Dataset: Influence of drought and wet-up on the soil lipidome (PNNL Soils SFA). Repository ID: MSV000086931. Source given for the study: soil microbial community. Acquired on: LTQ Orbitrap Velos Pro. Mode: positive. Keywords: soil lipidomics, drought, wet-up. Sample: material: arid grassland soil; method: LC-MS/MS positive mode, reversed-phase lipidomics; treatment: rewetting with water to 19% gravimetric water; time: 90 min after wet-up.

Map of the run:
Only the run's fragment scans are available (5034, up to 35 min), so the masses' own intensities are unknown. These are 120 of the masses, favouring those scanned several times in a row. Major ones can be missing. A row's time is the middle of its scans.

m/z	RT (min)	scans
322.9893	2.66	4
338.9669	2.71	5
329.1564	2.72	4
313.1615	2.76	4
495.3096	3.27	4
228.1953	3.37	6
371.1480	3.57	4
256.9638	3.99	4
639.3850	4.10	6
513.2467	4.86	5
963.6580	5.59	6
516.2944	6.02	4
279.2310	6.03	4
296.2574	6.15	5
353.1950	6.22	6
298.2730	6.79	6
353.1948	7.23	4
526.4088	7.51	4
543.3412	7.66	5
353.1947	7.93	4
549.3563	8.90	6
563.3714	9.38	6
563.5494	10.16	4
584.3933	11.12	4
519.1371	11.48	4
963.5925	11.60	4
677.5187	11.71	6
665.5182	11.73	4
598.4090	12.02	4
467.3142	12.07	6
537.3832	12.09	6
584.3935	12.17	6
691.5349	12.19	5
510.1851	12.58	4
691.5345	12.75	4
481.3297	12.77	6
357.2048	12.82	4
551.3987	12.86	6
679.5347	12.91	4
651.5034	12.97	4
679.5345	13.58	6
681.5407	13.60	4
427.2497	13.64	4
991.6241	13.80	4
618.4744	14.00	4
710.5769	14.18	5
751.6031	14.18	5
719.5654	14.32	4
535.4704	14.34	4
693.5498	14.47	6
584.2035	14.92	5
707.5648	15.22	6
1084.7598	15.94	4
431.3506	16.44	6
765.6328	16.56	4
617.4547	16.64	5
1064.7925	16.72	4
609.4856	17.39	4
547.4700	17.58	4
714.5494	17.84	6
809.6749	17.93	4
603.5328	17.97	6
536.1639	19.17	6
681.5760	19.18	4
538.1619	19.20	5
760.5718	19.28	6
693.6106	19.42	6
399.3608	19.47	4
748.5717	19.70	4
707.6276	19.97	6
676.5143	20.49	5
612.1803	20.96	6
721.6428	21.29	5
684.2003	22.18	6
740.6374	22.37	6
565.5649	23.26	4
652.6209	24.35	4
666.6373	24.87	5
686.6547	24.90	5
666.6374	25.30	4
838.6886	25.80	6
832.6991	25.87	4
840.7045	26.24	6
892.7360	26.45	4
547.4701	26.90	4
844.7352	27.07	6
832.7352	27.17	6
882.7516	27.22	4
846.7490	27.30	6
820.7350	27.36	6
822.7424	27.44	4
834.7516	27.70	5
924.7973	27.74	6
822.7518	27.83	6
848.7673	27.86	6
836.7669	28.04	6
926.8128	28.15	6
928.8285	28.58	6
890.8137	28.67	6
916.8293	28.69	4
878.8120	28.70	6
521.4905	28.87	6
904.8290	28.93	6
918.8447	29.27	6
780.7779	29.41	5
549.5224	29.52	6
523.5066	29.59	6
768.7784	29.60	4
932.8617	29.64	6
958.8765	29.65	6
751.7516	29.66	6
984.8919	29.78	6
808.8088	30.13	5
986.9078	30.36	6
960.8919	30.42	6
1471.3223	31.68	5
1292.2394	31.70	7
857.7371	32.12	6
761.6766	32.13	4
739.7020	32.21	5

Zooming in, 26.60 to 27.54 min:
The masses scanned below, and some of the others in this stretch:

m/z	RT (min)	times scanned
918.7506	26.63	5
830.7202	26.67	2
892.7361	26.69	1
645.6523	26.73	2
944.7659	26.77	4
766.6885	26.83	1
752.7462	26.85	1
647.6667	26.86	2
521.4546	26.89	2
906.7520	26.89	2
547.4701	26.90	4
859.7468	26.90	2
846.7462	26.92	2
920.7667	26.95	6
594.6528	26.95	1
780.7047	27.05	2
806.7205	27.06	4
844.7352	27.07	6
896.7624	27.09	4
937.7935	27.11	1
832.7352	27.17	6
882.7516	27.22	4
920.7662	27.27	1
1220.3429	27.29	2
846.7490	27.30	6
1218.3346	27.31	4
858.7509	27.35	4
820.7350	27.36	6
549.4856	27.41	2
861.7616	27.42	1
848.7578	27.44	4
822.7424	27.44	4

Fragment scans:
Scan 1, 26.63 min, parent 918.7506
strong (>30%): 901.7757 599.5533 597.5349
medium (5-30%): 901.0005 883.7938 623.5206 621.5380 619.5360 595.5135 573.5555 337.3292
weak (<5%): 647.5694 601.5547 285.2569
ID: Best ion formula, uncertain: C59H100NO6+. Estimated probability 0.84.
Peak assignments: 597.5349 C44H69+ | 599.5533 C44H71+ | 601.5547 C40H73O3+ | 623.5206 C38H71O6+

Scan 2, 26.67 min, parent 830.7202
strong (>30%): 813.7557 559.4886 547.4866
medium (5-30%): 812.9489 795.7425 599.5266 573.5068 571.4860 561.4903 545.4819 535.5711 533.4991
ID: Best ion formula, uncertain: C52H96NO6+.

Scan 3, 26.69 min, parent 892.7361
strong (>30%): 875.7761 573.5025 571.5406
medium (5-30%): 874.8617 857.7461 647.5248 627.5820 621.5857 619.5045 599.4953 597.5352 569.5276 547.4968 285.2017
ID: Best ion formula, uncertain: C57H98NO6+. Estimated probability 0.86. Likely class: Glycerolipids.
Peak assignments: 547.4968 C35H65NO3+• | 569.5276 C39H69O2+ | 571.5406 C39H71O2+ | 573.5025 C41H65O+ | 597.5352 C44H69+ | 619.5045 C42H67O3+ | 627.5820 C46H75+

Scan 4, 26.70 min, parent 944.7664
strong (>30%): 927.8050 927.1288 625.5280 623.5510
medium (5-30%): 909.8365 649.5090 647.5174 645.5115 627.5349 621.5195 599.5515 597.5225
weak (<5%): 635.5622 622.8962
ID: Best ion formula, uncertain: C61H102NO6+. Estimated probability 0.85. Likely class: Glycerolipids.
Peak assignments: 597.5225 C40H69O3+ | 599.5515 C44H71+ | 621.5195 C42H69O3+ | 623.5510 C46H71+

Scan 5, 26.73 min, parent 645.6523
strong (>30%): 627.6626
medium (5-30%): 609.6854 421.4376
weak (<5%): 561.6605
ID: The ion is C44H85O2+. A better scan would help confirm this. Much of the strong signal is not assigned to this ion.

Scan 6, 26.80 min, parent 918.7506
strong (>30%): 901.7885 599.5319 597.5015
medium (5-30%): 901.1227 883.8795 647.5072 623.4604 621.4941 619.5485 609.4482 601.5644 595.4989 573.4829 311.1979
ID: C59H100NO6+; most likely C59H96O6 as [M+NH4]+. No structure assigned.

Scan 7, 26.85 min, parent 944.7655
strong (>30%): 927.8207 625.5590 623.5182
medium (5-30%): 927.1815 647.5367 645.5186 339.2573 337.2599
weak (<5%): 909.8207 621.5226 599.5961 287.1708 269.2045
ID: The ion is C61H102NO6+. A better scan would help confirm this. Estimated probability 0.98.
Peak assignments: 623.5182 C45H67O+ | 647.5367 C44H71O3+

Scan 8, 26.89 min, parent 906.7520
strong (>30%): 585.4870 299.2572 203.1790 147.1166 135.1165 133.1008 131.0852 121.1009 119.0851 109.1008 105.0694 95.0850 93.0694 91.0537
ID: Best ion formula, uncertain: C58H100NO6+.
Peak assignments: 91.0537 C7H7+ | 93.0694 C7H9+ | 95.0850 C7H11+ | 105.0694 C8H9+ | 109.1008 C8H13+ | 119.0851 C9H11+ | 121.1009 C9H13+ | 131.0852 C10H11+ | 133.1008 C10H13+ | 135.1165 C10H15+ | 147.1166 C11H15+ | 203.1790 C15H23+ | 299.2572 C18H35O3+ | 585.4870 C38H65O4+

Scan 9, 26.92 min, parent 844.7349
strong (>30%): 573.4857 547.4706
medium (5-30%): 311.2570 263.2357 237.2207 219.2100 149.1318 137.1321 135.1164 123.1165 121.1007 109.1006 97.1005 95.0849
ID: Level 3: TG 50:4 | C53H94O6 | [M+NH4]+.
Peak assignments: 95.0849 C7H11+ | 97.1005 C7H13+ | 109.1006 C8H13+ | 121.1007 C9H13+ | 123.1165 C9H15+ | 135.1164 C10H15+ | 137.1321 C10H17+ | 149.1318 C11H17+ | 219.2100 C16H27+ | 237.2207 C16H29O+ | 263.2357 C18H31O+ | 311.2570 C19H35O3+ | 547.4706 C35H63O4+ | 573.4857 C37H65O4+

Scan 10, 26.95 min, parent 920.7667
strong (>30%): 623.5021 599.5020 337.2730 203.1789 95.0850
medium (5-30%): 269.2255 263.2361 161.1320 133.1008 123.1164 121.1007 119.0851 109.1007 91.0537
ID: [M+NH4]+ of TG 56:8, C59H98O6 (rule-based lipid annotation). Sum composition; the individual chains are not resolved.
Peak assignments: 91.0537 C7H7+ | 95.0850 C7H11+ | 109.1007 C8H13+ | 119.0851 C9H11+ | 121.1007 C9H13+ | 123.1164 C9H15+ | 133.1008 C10H13+ | 161.1320 C12H17+ | 203.1789 C15H23+ | 263.2361 C18H31O+ | 269.2255 C20H29+ | 337.2730 C21H37O3+ | 599.5020 C39H67O4+ | 623.5021 C41H67O4+

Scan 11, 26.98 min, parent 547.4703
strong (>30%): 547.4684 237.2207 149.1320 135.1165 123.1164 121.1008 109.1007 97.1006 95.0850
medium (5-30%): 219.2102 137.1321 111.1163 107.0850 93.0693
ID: The ion is C35H63O4+. Estimated probability 0.97. Likely class: Glycerolipids.
Peak assignments: 93.0693 C7H9+ | 95.0850 C7H11+ | 97.1006 C7H13+ | 107.0850 C8H11+ | 109.1007 C8H13+ | 111.1163 C8H15+ | 121.1008 C9H13+ | 123.1164 C9H15+ | 135.1165 C10H15+ | 137.1321 C10H17+ | 149.1320 C11H17+ | 219.2102 C16H27+ | 237.2207 C16H29O+ | 547.4684 precursor

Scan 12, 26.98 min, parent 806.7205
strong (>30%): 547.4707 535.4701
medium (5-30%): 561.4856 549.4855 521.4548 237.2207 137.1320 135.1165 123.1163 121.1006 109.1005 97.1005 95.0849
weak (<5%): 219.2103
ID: Lipid: TG 47:2 (C50H92O6, [M+NH4]+).
Peak assignments: 95.0849 C7H11+ | 97.1005 C7H13+ | 109.1005 C8H13+ | 121.1006 C9H13+ | 123.1163 C9H15+ | 135.1165 C10H15+ | 137.1320 C10H17+ | 219.2103 C16H27+ | 237.2207 C16H29O+ | 521.4548 C33H61O4+ | 535.4701 C34H63O4+ | 547.4707 C35H63O4+ | 549.4855 C35H65O4+ | 561.4856 C36H65O4+

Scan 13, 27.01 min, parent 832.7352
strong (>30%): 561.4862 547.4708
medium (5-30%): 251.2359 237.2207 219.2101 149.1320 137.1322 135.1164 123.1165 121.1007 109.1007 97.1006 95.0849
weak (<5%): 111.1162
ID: Lipid: TG 49:3 (C52H94O6, [M+NH4]+).
Peak assignments: 95.0849 C7H11+ | 97.1006 C7H13+ | 109.1007 C8H13+ | 111.1162 C8H15+ | 121.1007 C9H13+ | 123.1165 C9H15+ | 135.1164 C10H15+ | 137.1322 C10H17+ | 149.1320 C11H17+ | 219.2101 C16H27+ | 237.2207 C16H29O+ | 251.2359 C17H31O+ | 547.4708 C35H63O4+ | 561.4862 C36H65O4+

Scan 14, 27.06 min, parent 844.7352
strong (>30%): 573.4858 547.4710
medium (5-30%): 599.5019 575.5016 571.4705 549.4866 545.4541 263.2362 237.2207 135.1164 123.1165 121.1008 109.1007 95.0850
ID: Lipid: TG 50:4 (C53H94O6, [M+NH4]+).
Peak assignments: 95.0850 C7H11+ | 109.1007 C8H13+ | 121.1008 C9H13+ | 123.1165 C9H15+ | 135.1164 C10H15+ | 237.2207 C16H29O+ | 263.2362 C18H31O+ | 545.4541 C35H61O4+ | 547.4710 C35H63O4+ | 549.4866 C35H65O4+ | 571.4705 C37H63O4+ | 573.4858 C37H65O4+ | 575.5016 C37H67O4+ | 599.5019 C39H67O4+

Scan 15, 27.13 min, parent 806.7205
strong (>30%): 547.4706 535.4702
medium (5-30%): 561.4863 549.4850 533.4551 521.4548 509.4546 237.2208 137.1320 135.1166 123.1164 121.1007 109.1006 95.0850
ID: [M+NH4]+ of TG 47:2, C50H92O6 (rule-based lipid annotation).
Peak assignments: 95.0850 C7H11+ | 109.1006 C8H13+ | 121.1007 C9H13+ | 123.1164 C9H15+ | 135.1166 C10H15+ | 137.1320 C10H17+ | 237.2208 C16H29O+ | 509.4546 C32H61O4+ | 521.4548 C33H61O4+ | 533.4551 C34H61O4+ | 535.4702 C34H63O4+ | 547.4706 C35H63O4+ | 549.4850 C35H65O4+ | 561.4863 C36H65O4+

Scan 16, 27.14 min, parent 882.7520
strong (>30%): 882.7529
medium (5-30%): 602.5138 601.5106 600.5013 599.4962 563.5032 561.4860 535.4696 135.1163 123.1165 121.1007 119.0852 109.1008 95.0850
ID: The ion is C56H100NO6+. Estimated probability 0.99. Likely class: Glycerolipids.
Peak assignments: 95.0850 C7H11+ | 109.1008 C8H13+ | 119.0852 C9H11+ | 121.1007 C9H13+ | 123.1165 C9H15+ | 135.1163 C10H15+ | 535.4696 C34H63O4+ | 561.4860 C36H65O4+ | 563.5032 C36H67O4+ | 602.5138 C38H68NO4+ | 882.7529 precursor

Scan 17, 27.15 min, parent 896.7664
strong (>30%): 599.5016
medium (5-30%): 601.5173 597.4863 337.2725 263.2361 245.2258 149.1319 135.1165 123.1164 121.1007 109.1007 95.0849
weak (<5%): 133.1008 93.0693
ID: triacylglycerol; TG 54:6; C57H98O6; [M+NH4]+.
Peak assignments: 93.0693 C7H9+ | 95.0849 C7H11+ | 109.1007 C8H13+ | 121.1007 C9H13+ | 123.1164 C9H15+ | 133.1008 C10H13+ | 135.1165 C10H15+ | 149.1319 C11H17+ | 245.2258 C18H29+ | 263.2361 C18H31O+ | 337.2725 C21H37O3+ | 597.4863 C39H65O4+ | 599.5016 C39H67O4+ | 601.5173 C39H69O4+

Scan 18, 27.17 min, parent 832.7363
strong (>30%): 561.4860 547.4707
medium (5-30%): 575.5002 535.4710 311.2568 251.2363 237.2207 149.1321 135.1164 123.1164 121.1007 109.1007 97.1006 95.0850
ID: Lipid: TG 49:3 (C52H94O6, [M+NH4]+). Only the total of carbons and double bonds is known.
Peak assignments: 95.0850 C7H11+ | 97.1006 C7H13+ | 109.1007 C8H13+ | 121.1007 C9H13+ | 123.1164 C9H15+ | 135.1164 C10H15+ | 149.1321 C11H17+ | 237.2207 C16H29O+ | 251.2363 C17H31O+ | 311.2568 C19H35O3+ | 535.4710 C34H63O4+ | 547.4707 C35H63O4+ | 561.4860 C36H65O4+ | 575.5002 C37H67O4+

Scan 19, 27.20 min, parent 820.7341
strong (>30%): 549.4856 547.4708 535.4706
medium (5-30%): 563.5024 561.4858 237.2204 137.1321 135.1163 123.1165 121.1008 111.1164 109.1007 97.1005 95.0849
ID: Lipid: TG 48:2 (C51H94O6, [M+NH4]+).
Peak assignments: 95.0849 C7H11+ | 97.1005 C7H13+ | 109.1007 C8H13+ | 111.1164 C8H15+ | 121.1008 C9H13+ | 123.1165 C9H15+ | 135.1163 C10H15+ | 137.1321 C10H17+ | 237.2204 C16H29O+ | 535.4706 C34H63O4+ | 547.4708 C35H63O4+ | 549.4856 C35H65O4+ | 561.4858 C36H65O4+ | 563.5024 C36H67O4+

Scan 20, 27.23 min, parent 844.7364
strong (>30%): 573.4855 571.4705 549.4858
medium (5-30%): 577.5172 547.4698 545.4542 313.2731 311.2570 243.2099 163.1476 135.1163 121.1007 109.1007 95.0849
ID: triacylglycerol; TG 50:4; C53H94O6; [M+NH4]+. Only the total of carbons and double bonds is known.
Peak assignments: 95.0849 C7H11+ | 109.1007 C8H13+ | 121.1007 C9H13+ | 135.1163 C10H15+ | 163.1476 C12H19+ | 243.2099 C18H27+ | 311.2570 C19H35O3+ | 313.2731 C19H37O3+ | 545.4542 C35H61O4+ | 547.4698 C35H63O4+ | 549.4858 C35H65O4+ | 571.4705 C37H63O4+ | 573.4855 C37H65O4+ | 577.5172 C37H69O4+

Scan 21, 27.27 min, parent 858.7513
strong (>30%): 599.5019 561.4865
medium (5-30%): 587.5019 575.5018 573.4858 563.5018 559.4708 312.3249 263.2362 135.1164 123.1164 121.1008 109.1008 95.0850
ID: [M+NH4]+ of TG 51:4, C54H96O6 (rule-based lipid annotation).
Peak assignments: 95.0850 C7H11+ | 109.1008 C8H13+ | 121.1008 C9H13+ | 123.1164 C9H15+ | 135.1164 C10H15+ | 263.2362 C18H31O+ | 312.3249 C20H42NO+ | 559.4708 C36H63O4+ | 561.4865 C36H65O4+ | 563.5018 C36H67O4+ | 573.4858 C37H65O4+ | 575.5018 C37H67O4+ | 587.5019 C38H67O4+ | 599.5019 C39H67O4+

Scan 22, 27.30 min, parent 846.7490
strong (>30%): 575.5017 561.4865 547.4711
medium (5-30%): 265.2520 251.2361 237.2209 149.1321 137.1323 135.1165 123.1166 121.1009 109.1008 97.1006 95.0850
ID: triacylglycerol; TG 50:3; C53H96O6; [M+NH4]+.
Peak assignments: 95.0850 C7H11+ | 97.1006 C7H13+ | 109.1008 C8H13+ | 121.1009 C9H13+ | 123.1166 C9H15+ | 135.1165 C10H15+ | 137.1323 C10H17+ | 149.1321 C11H17+ | 237.2209 C16H29O+ | 251.2361 C17H31O+ | 265.2520 C18H33O+ | 547.4711 C35H63O4+ | 561.4865 C36H65O4+ | 575.5017 C37H67O4+

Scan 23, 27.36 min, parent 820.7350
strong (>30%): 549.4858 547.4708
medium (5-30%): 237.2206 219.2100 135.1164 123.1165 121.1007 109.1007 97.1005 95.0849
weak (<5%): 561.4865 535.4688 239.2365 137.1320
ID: [M+NH4]+ of TG 48:2, C51H94O6 (rule-based lipid annotation). Only the total of carbons and double bonds is known.
Peak assignments: 95.0849 C7H11+ | 97.1005 C7H13+ | 109.1007 C8H13+ | 121.1007 C9H13+ | 123.1165 C9H15+ | 135.1164 C10H15+ | 137.1320 C10H17+ | 219.2100 C16H27+ | 237.2206 C16H29O+ | 239.2365 C16H31O+ | 535.4688 C34H63O4+ | 547.4708 C35H63O4+ | 549.4858 C35H65O4+ | 561.4865 C36H65O4+

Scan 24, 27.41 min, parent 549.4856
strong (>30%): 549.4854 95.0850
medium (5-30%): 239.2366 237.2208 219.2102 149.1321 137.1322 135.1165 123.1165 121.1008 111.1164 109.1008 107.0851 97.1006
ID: The ion is C35H65O4+. Estimated probability 0.99. Likely class: Glycerolipids.
Peak assignments: 95.0850 C7H11+ | 97.1006 C7H13+ | 107.0851 C8H11+ | 109.1008 C8H13+ | 111.1164 C8H15+ | 121.1008 C9H13+ | 123.1165 C9H15+ | 135.1165 C10H15+ | 137.1322 C10H17+ | 149.1321 C11H17+ | 219.2102 C16H27+ | 237.2208 C16H29O+ | 239.2366 C16H31O+ | 549.4854 precursor

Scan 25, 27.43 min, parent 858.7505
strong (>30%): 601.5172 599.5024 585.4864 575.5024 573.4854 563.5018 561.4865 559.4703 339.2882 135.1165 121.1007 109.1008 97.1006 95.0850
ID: Level 3: TG 51:4 | C54H96O6 | [M+NH4]+. Sum composition; the individual chains are not resolved.
Peak assignments: 95.0850 C7H11+ | 97.1006 C7H13+ | 109.1008 C8H13+ | 121.1007 C9H13+ | 135.1165 C10H15+ | 339.2882 C21H39O3+ | 559.4703 C36H63O4+ | 561.4865 C36H65O4+ | 563.5018 C36H67O4+ | 573.4854 C37H65O4+ | 575.5024 C37H67O4+ | 585.4864 C38H65O4+ | 599.5024 C39H67O4+ | 601.5172 C39H69O4+

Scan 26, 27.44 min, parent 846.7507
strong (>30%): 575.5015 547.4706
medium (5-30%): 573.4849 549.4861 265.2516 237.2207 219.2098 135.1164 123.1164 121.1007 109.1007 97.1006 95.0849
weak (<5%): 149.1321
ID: Lipid: TG 50:3 (C53H96O6, [M+NH4]+).
Peak assignments: 95.0849 C7H11+ | 97.1006 C7H13+ | 109.1007 C8H13+ | 121.1007 C9H13+ | 123.1164 C9H15+ | 135.1164 C10H15+ | 149.1321 C11H17+ | 219.2098 C16H27+ | 237.2207 C16H29O+ | 265.2516 C18H33O+ | 547.4706 C35H63O4+ | 549.4861 C35H65O4+ | 573.4849 C37H65O4+ | 575.5015 C37H67O4+

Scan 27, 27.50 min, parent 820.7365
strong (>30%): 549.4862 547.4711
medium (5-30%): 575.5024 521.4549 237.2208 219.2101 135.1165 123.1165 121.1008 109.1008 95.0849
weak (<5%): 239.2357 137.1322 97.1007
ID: Lipid: TG 48:2 (C51H94O6, [M+NH4]+). Sum composition; the individual chains are not resolved.
Peak assignments: 95.0849 C7H11+ | 97.1007 C7H13+ | 109.1008 C8H13+ | 121.1008 C9H13+ | 123.1165 C9H15+ | 135.1165 C10H15+ | 137.1322 C10H17+ | 219.2101 C16H27+ | 237.2208 C16H29O+ | 239.2357 C16H31O+ | 521.4549 C33H61O4+ | 547.4711 C35H63O4+ | 549.4862 C35H65O4+ | 575.5024 C37H67O4+

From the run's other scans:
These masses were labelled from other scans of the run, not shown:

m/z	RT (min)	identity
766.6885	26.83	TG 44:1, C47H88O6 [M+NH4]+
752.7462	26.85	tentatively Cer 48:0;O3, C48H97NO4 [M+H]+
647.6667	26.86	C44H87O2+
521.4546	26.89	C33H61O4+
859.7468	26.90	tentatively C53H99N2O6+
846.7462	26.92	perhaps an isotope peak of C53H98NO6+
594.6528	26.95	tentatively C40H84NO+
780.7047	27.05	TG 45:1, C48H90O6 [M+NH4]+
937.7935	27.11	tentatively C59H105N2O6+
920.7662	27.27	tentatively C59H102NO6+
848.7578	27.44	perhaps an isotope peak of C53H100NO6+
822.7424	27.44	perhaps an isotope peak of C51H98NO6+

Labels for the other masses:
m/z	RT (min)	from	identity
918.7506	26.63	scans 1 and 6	probably C59H96O6 [M+NH4]+
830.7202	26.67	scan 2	tentatively C52H96NO6+
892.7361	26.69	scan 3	tentatively C57H98NO6+
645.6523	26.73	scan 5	probably C44H85O2+ (the spectrum may be mixed)
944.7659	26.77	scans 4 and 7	tentatively C61H102NO6+
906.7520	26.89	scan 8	tentatively C58H100NO6+
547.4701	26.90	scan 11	C35H63O4+
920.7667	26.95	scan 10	TG 56:8, C59H98O6 [M+NH4]+
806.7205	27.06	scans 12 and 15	TG 47:2, C50H92O6 [M+NH4]+
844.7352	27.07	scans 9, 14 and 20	TG 50:4, C53H94O6 [M+NH4]+
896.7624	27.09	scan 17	TG 54:6, C57H98O6 [M+NH4]+
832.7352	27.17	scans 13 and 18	TG 49:3, C52H94O6 [M+NH4]+
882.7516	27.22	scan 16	C56H100NO6+
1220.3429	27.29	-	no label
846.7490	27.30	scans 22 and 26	TG 50:3, C53H96O6 [M+NH4]+
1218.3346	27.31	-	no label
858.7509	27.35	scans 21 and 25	TG 51:4, C54H96O6 [M+NH4]+
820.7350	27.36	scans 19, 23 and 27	TG 48:2, C51H94O6 [M+NH4]+
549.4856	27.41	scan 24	C35H65O4+
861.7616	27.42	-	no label